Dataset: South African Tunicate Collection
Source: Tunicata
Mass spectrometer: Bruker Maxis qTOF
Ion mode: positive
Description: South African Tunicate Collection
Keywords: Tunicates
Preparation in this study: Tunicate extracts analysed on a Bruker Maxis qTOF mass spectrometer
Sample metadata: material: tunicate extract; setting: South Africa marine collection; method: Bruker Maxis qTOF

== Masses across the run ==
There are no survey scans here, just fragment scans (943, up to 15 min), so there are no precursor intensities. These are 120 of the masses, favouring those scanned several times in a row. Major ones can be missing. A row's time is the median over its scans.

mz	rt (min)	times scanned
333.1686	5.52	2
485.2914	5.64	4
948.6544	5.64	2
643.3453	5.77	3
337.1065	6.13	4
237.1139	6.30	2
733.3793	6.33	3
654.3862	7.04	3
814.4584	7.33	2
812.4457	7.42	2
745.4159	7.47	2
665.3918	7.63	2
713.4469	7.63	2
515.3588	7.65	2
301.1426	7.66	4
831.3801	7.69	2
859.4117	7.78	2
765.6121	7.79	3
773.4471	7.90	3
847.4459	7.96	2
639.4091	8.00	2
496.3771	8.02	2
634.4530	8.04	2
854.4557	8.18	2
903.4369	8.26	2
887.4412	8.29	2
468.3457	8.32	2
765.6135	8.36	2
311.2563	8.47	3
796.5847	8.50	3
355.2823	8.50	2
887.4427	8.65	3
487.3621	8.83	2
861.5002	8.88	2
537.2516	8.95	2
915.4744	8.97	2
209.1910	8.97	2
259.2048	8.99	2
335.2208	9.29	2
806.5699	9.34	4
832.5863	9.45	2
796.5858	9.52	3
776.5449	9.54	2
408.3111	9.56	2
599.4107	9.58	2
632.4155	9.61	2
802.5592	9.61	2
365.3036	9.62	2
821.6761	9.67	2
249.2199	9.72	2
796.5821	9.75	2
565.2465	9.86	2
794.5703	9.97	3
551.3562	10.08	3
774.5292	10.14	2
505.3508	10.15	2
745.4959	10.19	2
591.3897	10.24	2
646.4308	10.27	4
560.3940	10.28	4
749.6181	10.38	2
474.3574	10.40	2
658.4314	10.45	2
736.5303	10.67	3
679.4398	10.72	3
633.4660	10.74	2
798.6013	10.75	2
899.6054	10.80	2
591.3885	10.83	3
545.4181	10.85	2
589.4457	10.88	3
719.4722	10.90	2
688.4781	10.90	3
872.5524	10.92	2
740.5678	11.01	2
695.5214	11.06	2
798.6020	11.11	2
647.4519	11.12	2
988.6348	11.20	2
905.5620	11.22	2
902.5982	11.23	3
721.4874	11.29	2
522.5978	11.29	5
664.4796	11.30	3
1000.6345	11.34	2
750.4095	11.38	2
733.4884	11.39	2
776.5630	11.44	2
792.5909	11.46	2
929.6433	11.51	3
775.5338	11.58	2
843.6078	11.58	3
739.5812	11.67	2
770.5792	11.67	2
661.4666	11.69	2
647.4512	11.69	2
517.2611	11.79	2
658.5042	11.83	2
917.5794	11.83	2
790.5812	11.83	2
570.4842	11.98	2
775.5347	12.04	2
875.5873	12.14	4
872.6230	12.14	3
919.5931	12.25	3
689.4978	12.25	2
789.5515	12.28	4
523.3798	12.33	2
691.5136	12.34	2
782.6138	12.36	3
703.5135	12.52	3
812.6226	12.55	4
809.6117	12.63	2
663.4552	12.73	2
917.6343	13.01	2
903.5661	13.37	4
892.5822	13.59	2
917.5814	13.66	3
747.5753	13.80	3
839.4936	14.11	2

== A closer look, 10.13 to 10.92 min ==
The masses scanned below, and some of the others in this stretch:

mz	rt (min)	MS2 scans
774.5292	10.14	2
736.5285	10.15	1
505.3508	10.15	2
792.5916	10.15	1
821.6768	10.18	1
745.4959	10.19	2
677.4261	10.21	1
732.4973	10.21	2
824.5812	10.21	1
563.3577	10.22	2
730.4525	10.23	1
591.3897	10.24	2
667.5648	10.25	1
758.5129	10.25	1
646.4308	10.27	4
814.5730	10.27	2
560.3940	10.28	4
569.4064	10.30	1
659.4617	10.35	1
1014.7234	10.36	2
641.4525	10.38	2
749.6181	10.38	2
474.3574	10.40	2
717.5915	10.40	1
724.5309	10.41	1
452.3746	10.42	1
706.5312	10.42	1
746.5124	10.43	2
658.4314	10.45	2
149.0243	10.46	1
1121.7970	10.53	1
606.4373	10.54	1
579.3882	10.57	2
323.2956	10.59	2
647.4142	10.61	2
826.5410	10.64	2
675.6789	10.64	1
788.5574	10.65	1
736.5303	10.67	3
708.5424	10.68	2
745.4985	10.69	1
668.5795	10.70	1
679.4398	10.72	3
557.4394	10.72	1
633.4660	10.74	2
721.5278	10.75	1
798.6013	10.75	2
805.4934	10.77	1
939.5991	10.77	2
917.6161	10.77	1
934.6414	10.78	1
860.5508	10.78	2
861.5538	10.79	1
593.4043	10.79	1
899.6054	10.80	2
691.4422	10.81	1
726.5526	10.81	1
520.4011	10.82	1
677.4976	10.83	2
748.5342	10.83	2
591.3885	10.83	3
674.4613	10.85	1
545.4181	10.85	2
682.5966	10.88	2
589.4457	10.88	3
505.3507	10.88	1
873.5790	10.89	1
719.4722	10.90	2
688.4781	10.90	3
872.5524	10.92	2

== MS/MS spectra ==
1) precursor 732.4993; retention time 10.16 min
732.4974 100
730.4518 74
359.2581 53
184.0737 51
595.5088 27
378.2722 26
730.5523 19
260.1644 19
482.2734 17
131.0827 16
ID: [M+H]+ of PC O-34:8, C42H70NO7P (rule-based lipid annotation).
Peak formulas, by exact mass:
- m/z 732.4974 C42H71NO7P+ precursor
- m/z 595.5088 C40H67O3+
- m/z 359.2581 C23H35O3+
- m/z 260.1644 C16H22NO2+
- m/z 184.0737 C5H15NO4P+

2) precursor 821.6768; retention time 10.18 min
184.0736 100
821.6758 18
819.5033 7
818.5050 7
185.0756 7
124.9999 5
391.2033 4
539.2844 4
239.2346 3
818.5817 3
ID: Tentative composition C45H94N2O8P+. Confidence 0.62.
Peak formulas, by exact mass:
- m/z 821.6758 C45H94N2O8P+ precursor
- m/z 184.0736 C5H15NO4P+
- m/z 124.9999 C2H6O4P+

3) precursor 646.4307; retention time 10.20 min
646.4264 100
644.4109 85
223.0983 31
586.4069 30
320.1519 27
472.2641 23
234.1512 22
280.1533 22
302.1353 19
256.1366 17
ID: Tentative composition C35H61NNaO8+. A better scan would help confirm this. Confidence 0.73.
Peak formulas, by exact mass:
- m/z 646.4264 C35H61NNaO8+ precursor
- m/z 586.4069 C33H57NNaO6+
- m/z 472.2641 C25H39NNaO6+
- m/z 320.1519 C17H22NO5+
- m/z 302.1353 C15H21NNaO4+
- m/z 234.1512 C14H20NO2+
- m/z 223.0983 C12H15O4+

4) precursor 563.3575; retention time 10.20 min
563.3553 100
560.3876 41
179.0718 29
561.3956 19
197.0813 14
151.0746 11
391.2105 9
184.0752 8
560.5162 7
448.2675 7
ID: Tentative composition C30H52NaO8+. A better scan would help confirm this. Confidence 0.68.
Peak formulas, by exact mass:
- m/z 563.3553 C30H52NaO8+ precursor
- m/z 391.2105 C20H32NaO6+
- m/z 197.0813 C10H13O4+
- m/z 179.0718 C10H11O3+

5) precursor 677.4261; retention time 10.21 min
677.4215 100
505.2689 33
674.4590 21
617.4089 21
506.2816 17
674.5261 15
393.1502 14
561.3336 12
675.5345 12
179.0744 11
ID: Neutral losses: C2H4O2 to 617.4089. No formula scored well. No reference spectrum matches.

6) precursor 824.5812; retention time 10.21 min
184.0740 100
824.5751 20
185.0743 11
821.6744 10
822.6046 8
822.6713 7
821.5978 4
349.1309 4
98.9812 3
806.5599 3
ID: Likely formula C46H82NO9P ([M+H]+, ion C46H83NO9P+). Confidence 0.92.
Peak formulas, by exact mass:
- m/z 824.5751 C46H83NO9P+ precursor
- m/z 184.0740 C5H15NO4P+

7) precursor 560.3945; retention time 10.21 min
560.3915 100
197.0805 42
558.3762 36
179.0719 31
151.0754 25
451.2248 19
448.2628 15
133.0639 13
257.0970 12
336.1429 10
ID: Tentative composition C31H55NNaO6+. Confidence 0.59.
Peak formulas, by exact mass:
- m/z 560.3915 C31H55NNaO6+ precursor
- m/z 336.1429 C15H23NNaO6+
- m/z 197.0805 C10H13O4+
- m/z 179.0719 C10H11O3+
- m/z 151.0754 C9H11O2+

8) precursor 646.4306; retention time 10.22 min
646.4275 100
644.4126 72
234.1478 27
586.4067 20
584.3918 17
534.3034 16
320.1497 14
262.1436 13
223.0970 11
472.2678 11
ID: Tentative composition C35H61NNaO8+. A better scan would help confirm this. Confidence 0.74.
Peak formulas, by exact mass:
- m/z 646.4275 C35H61NNaO8+ precursor
- m/z 586.4067 C33H57NNaO6+
- m/z 534.3034 C27H45NNaO8+
- m/z 472.2678 C25H39NNaO6+
- m/z 223.0970 C12H15O4+

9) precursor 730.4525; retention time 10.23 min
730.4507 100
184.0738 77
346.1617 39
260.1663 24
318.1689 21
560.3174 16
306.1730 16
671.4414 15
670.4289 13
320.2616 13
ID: Neutral losses: C2H4O2 to 670.4289. Ranked ion formulas (unconfirmed): C41H64NO10+, score 0.13. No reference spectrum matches.

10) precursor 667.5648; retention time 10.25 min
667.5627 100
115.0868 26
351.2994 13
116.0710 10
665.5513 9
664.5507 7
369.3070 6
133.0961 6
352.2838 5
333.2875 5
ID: Small ions: 133.0961 C5H13N2O2+, 116.0710 C5H10NO2+, 115.0868 C5H11N2O+. No formula scored well. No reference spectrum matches.

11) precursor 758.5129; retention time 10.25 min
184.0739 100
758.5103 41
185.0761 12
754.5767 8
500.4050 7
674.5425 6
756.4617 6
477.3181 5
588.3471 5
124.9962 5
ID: Tentative composition C44H73NO7P+. Confidence 0.57.
Peak formulas, by exact mass:
- m/z 758.5103 C44H73NO7P+ precursor
- m/z 588.3471 C33H51NO6P+
- m/z 184.0739 C5H15NO4P+

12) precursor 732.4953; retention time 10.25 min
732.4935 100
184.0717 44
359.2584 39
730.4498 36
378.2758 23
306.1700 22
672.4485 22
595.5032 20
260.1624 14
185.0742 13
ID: [M+H]+ of PC O-34:8, C42H70NO7P (rule-based lipid annotation).
Peak formulas, by exact mass:
- m/z 732.4935 C42H71NO7P+ precursor
- m/z 378.2758 C19H41NO4P+
- m/z 359.2584 C23H35O3+
- m/z 306.1700 C17H24NO4+

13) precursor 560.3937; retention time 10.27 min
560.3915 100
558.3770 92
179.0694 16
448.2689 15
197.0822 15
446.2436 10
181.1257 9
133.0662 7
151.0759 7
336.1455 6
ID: Tentative composition C31H55NNaO6+. A better scan would help confirm this.

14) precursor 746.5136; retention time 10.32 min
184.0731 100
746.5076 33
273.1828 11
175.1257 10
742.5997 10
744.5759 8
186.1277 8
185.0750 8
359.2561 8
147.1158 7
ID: Tentative composition C43H73NO7P+. Confidence 0.74. Likely class: Glycerophospholipids.
Peak formulas, by exact mass:
- m/z 746.5076 C43H73NO7P+ precursor
- m/z 359.2561 C23H35O3+
- m/z 186.1277 C13H16N+
- m/z 184.0731 C5H15NO4P+
- m/z 147.1158 C11H15+

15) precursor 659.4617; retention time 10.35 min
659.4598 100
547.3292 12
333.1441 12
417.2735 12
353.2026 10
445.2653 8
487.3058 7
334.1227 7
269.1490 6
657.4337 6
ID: Likely formula C36H64N2O7 ([M+Na]+, ion C36H64N2NaO7+). A better scan would help confirm this. Confidence 0.84.
Peak formulas, by exact mass:
- m/z 659.4598 C36H64N2NaO7+ precursor
- m/z 487.3058 C27H44NaO6+
- m/z 445.2653 C23H38N2NaO5+

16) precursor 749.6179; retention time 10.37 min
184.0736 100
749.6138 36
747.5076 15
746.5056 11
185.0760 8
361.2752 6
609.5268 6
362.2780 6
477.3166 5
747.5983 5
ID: Tentatively the lipid PC O-33:1 (C41H82NO7P, [M+NH4]+). A better scan would help confirm this. Confidence 0.68.
Peak formulas, by exact mass:
- m/z 749.6138 C41H86N2O7P+ precursor
- m/z 609.5268 C34H74O6P+
- m/z 184.0736 C5H15NO4P+

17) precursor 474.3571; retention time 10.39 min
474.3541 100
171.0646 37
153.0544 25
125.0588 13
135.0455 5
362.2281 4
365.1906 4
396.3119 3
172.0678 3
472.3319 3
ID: Ranked ion formulas (unconfirmed): C29H48NO4+, score 0.59. If C29H48NO4+: fragments: 396.3119 C23H42NO4+, 171.0646 C8H11O4+, 153.0544 C8H9O3+, 135.0455 C8H7O2+, 125.0588 C7H9O2+. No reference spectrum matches.

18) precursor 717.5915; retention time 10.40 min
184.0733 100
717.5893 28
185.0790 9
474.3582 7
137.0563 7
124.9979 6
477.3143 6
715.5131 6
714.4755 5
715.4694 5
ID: Level 3: SM 35:1;O2 | C40H81N2O6P | [M+H]+.
Peak formulas, by exact mass:
- m/z 717.5893 C40H82N2O6P+ precursor
- m/z 184.0733 C5H15NO4P+
- m/z 124.9979 C4HN2O3+

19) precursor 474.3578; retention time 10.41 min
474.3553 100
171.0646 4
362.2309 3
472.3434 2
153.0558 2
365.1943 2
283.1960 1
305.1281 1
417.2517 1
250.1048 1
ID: Tentative composition C29H48NO4+.

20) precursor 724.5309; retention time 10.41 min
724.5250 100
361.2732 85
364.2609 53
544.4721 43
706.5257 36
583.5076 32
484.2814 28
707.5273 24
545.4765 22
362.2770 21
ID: Tentative composition C41H75NO7P+. Confidence 0.74. Likely class: Glycerophospholipids.
Peak formulas, by exact mass:
- m/z 724.5250 C41H75NO7P+ precursor
- m/z 583.5076 C39H67O3+
- m/z 544.4721 C35H62NO3+
- m/z 484.2814 C25H43NO6P+
- m/z 364.2609 C18H39NO4P+
- m/z 361.2732 C23H37O3+

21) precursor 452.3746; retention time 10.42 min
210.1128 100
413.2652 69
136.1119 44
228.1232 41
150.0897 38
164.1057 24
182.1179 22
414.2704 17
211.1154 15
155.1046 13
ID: No formula scored well. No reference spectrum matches.

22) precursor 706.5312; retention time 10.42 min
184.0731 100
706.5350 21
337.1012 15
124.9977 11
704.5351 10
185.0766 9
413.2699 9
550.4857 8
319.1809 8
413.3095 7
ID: Tentative composition C38H77NO8P+. A better scan would help confirm this. Confidence 0.66.
Peak formulas, by exact mass:
- m/z 706.5350 C38H77NO8P+ precursor
- m/z 550.4857 C34H64NO4+
- m/z 413.2699 C19H42O7P+
- m/z 184.0731 C5H15NO4P+

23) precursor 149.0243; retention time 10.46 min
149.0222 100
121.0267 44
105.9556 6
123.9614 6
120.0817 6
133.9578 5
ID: Likely inorganic or metal-containing ion. A better scan would help confirm this. Confidence 0.57.

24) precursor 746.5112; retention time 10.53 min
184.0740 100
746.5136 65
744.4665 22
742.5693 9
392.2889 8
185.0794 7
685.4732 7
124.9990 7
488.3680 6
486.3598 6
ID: Tentative composition C43H73NO7P+. Confidence 0.74. Likely class: Glycerophospholipids.
Peak formulas, by exact mass:
- m/z 746.5136 C43H73NO7P+ precursor
- m/z 184.0740 C5H15NO4P+
- m/z 124.9990 C2H6O4P+

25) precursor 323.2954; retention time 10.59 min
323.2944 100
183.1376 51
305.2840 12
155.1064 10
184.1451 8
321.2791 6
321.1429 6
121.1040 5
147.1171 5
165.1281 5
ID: Tentative composition C21H39O2+. Confidence 0.68.
Structure candidates for C21H38O2 [M+H]+, most likely first:
- decyl undec-10-ynoate, C#CCCCCCCCCC(=O)OCCCCCCCCCC: 0.17
- other: 0.83
Peak formulas, by exact mass:
- m/z 323.2944 C21H39O2+ precursor
- m/z 305.2840 C21H37O+
- m/z 183.1376 C11H19O2+
- m/z 165.1281 C11H17O+
- m/z 155.1064 C9H15O2+
- m/z 147.1171 C11H15+

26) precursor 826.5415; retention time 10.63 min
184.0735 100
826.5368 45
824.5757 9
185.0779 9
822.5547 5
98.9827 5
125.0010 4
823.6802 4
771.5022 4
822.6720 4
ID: Likely formula C48H76NO8P ([M+H]+, ion C48H77NO8P+). Confidence 0.87. Likely class: Glycerophospholipids.
Peak formulas, by exact mass:
- m/z 826.5368 C48H77NO8P+ precursor
- m/z 184.0735 C5H15NO4P+
- m/z 125.0010 C2H6O4P+

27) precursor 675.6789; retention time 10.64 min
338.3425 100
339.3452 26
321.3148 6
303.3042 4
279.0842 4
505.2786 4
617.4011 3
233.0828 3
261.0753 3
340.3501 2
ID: Composition C44H87N2O2+; not identified further. Confidence 0.99.
Peak formulas, by exact mass:
- m/z 338.3425 C22H44NO+
- m/z 321.3148 C22H41O+

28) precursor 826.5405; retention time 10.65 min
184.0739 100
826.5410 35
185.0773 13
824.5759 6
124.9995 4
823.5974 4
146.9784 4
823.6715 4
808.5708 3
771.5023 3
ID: Likely formula C48H76NO8P ([M+H]+, ion C48H77NO8P+). A better scan would help confirm this. Confidence 0.81.
Peak formulas, by exact mass:
- m/z 826.5410 C48H77NO8P+ precursor
- m/z 184.0739 C5H15NO4P+
- m/z 124.9995 C2H6O4P+

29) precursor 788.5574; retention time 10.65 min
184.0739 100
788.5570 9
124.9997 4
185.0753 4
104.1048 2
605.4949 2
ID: Lipid: PC O-38:8 (C46H78NO7P, [M+H]+).
Peak formulas, by exact mass:
- m/z 788.5570 C46H79NO7P+ precursor
- m/z 184.0739 C5H15NO4P+
- m/z 124.9997 C2H6O4P+

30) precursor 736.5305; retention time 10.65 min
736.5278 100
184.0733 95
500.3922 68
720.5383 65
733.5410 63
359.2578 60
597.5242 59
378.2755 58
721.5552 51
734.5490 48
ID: Level 4: C42H75NO7P+.
Peak formulas, by exact mass:
- m/z 736.5278 C42H75NO7P+ precursor
- m/z 597.5242 C40H69O3+
- m/z 378.2755 C19H41NO4P+
- m/z 359.2578 C23H35O3+
- m/z 184.0733 C5H15NO4P+

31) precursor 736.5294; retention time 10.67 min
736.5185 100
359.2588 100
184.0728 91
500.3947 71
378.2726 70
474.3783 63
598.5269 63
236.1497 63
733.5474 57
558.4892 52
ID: Level 3: PC O-34:6 | C42H74NO7P | [M+H]+.
Peak formulas, by exact mass:
- m/z 558.4892 C36H64NO3+
- m/z 359.2588 C23H35O3+
- m/z 184.0728 C5H15NO4P+

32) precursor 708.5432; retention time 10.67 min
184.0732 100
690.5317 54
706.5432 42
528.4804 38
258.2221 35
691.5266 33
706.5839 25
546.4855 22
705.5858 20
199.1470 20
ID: Neutral losses: H2O to 690.5317, C6H12O6 to 528.4804. No formula scored well. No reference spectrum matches.

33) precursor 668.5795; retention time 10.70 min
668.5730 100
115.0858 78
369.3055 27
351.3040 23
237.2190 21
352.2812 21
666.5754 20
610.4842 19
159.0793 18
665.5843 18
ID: Small ions: 115.0858 C5H11N2O+. No formula scored well. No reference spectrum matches.

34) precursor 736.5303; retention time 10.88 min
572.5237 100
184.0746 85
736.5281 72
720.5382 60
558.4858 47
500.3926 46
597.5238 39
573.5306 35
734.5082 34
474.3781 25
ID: The ion is best explained as C42H75NO7P+.
Peak formulas, by exact mass:
- m/z 736.5281 C42H75NO7P+ precursor
- m/z 597.5238 C40H69O3+

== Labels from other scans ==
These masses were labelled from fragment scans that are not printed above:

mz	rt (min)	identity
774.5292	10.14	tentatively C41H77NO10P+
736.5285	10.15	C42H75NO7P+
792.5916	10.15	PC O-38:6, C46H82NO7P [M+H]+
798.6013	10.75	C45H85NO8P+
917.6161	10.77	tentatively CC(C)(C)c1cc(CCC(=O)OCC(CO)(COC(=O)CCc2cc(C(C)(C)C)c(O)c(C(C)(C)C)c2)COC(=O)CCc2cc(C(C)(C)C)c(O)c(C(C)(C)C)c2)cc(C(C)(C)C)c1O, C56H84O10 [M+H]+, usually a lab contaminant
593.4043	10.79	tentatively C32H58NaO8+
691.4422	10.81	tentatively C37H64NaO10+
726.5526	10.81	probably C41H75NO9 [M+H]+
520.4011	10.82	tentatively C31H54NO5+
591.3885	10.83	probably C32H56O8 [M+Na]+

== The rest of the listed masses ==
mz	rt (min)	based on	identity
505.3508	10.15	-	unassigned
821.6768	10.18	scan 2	tentatively C45H94N2O8P+
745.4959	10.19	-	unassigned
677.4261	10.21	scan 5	unassigned
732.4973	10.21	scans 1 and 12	PC O-34:8, C42H70NO7P [M+H]+
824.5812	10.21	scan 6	probably C46H82NO9P [M+H]+
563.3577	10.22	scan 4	tentatively C30H52NaO8+
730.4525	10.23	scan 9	unassigned
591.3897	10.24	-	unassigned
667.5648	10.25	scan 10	unassigned
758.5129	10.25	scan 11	tentatively C44H73NO7P+
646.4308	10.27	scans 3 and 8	tentatively C35H61NNaO8+
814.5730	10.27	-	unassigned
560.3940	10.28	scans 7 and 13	tentatively C31H55NNaO6+
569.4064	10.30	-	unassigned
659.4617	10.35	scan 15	probably C36H64N2O7 [M+Na]+
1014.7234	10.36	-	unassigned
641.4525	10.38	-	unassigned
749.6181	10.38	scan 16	tentatively PC O-33:1, C41H82NO7P [M+NH4]+
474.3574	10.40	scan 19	tentatively C29H48NO4+
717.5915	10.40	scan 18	SM 35:1;O2, C40H81N2O6P [M+H]+
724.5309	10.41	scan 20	tentatively C41H75NO7P+
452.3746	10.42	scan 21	unassigned
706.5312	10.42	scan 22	tentatively C38H77NO8P+
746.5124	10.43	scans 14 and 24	tentatively C43H73NO7P+
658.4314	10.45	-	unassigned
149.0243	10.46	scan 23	probably an inorganic or metal-containing ion
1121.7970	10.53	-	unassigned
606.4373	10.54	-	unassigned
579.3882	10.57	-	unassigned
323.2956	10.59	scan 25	tentatively C21H39O2+
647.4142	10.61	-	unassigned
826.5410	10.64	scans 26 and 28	probably C48H76NO8P [M+H]+
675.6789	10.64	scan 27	C44H87N2O2+
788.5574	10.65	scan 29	PC O-38:8, C46H78NO7P [M+H]+
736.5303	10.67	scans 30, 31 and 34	PC O-34:6, C42H74NO7P [M+H]+
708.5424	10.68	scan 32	unassigned
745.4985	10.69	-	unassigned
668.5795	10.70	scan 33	unassigned
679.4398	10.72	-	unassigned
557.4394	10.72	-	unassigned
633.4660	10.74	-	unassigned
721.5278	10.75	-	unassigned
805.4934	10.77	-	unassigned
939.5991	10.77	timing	probably [M+Na]+ of the molecule that gives 917.6161 (C56H84O10), usually a lab contaminant
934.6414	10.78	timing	probably [M+NH4]+ of the molecule that gives 917.6161 (C56H84O10), usually a lab contaminant
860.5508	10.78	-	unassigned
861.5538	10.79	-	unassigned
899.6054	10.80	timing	probably [M+H-H2O]+ of the molecule that gives 917.6161 (C56H84O10), usually a lab contaminant
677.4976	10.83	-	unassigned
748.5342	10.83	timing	probably [M+Na]+ of the molecule that gives 726.5526 (C41H75NO9)
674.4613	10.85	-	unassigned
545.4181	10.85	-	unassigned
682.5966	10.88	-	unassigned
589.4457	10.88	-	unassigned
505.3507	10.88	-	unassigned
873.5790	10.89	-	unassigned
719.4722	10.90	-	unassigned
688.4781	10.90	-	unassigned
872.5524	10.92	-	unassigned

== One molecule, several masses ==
- At 10.77 min, 4 masses probably come from one molecule, tentatively CC(C)(C)c1cc(CCC(=O)OCC(CO)(COC(=O)CCc2cc(C(C)(C)C)c(O)c(C(C)(C)C)c2)COC(=O)CCc2cc(C(C)(C)C)c(O)c(C(C)(C)C)c2)cc(C(C)(C)C)c1O (C56H84O10), usually a lab contaminant: 917.6161 [M+H]+, 939.5991 [M+Na]+, 934.6414 [M+NH4]+ and 899.6054 [M+H-H2O]+.
- At 10.81 min, 2 masses probably come from one molecule, C41H75NO9: 726.5526 [M+H]+ and 748.5342 [M+Na]+.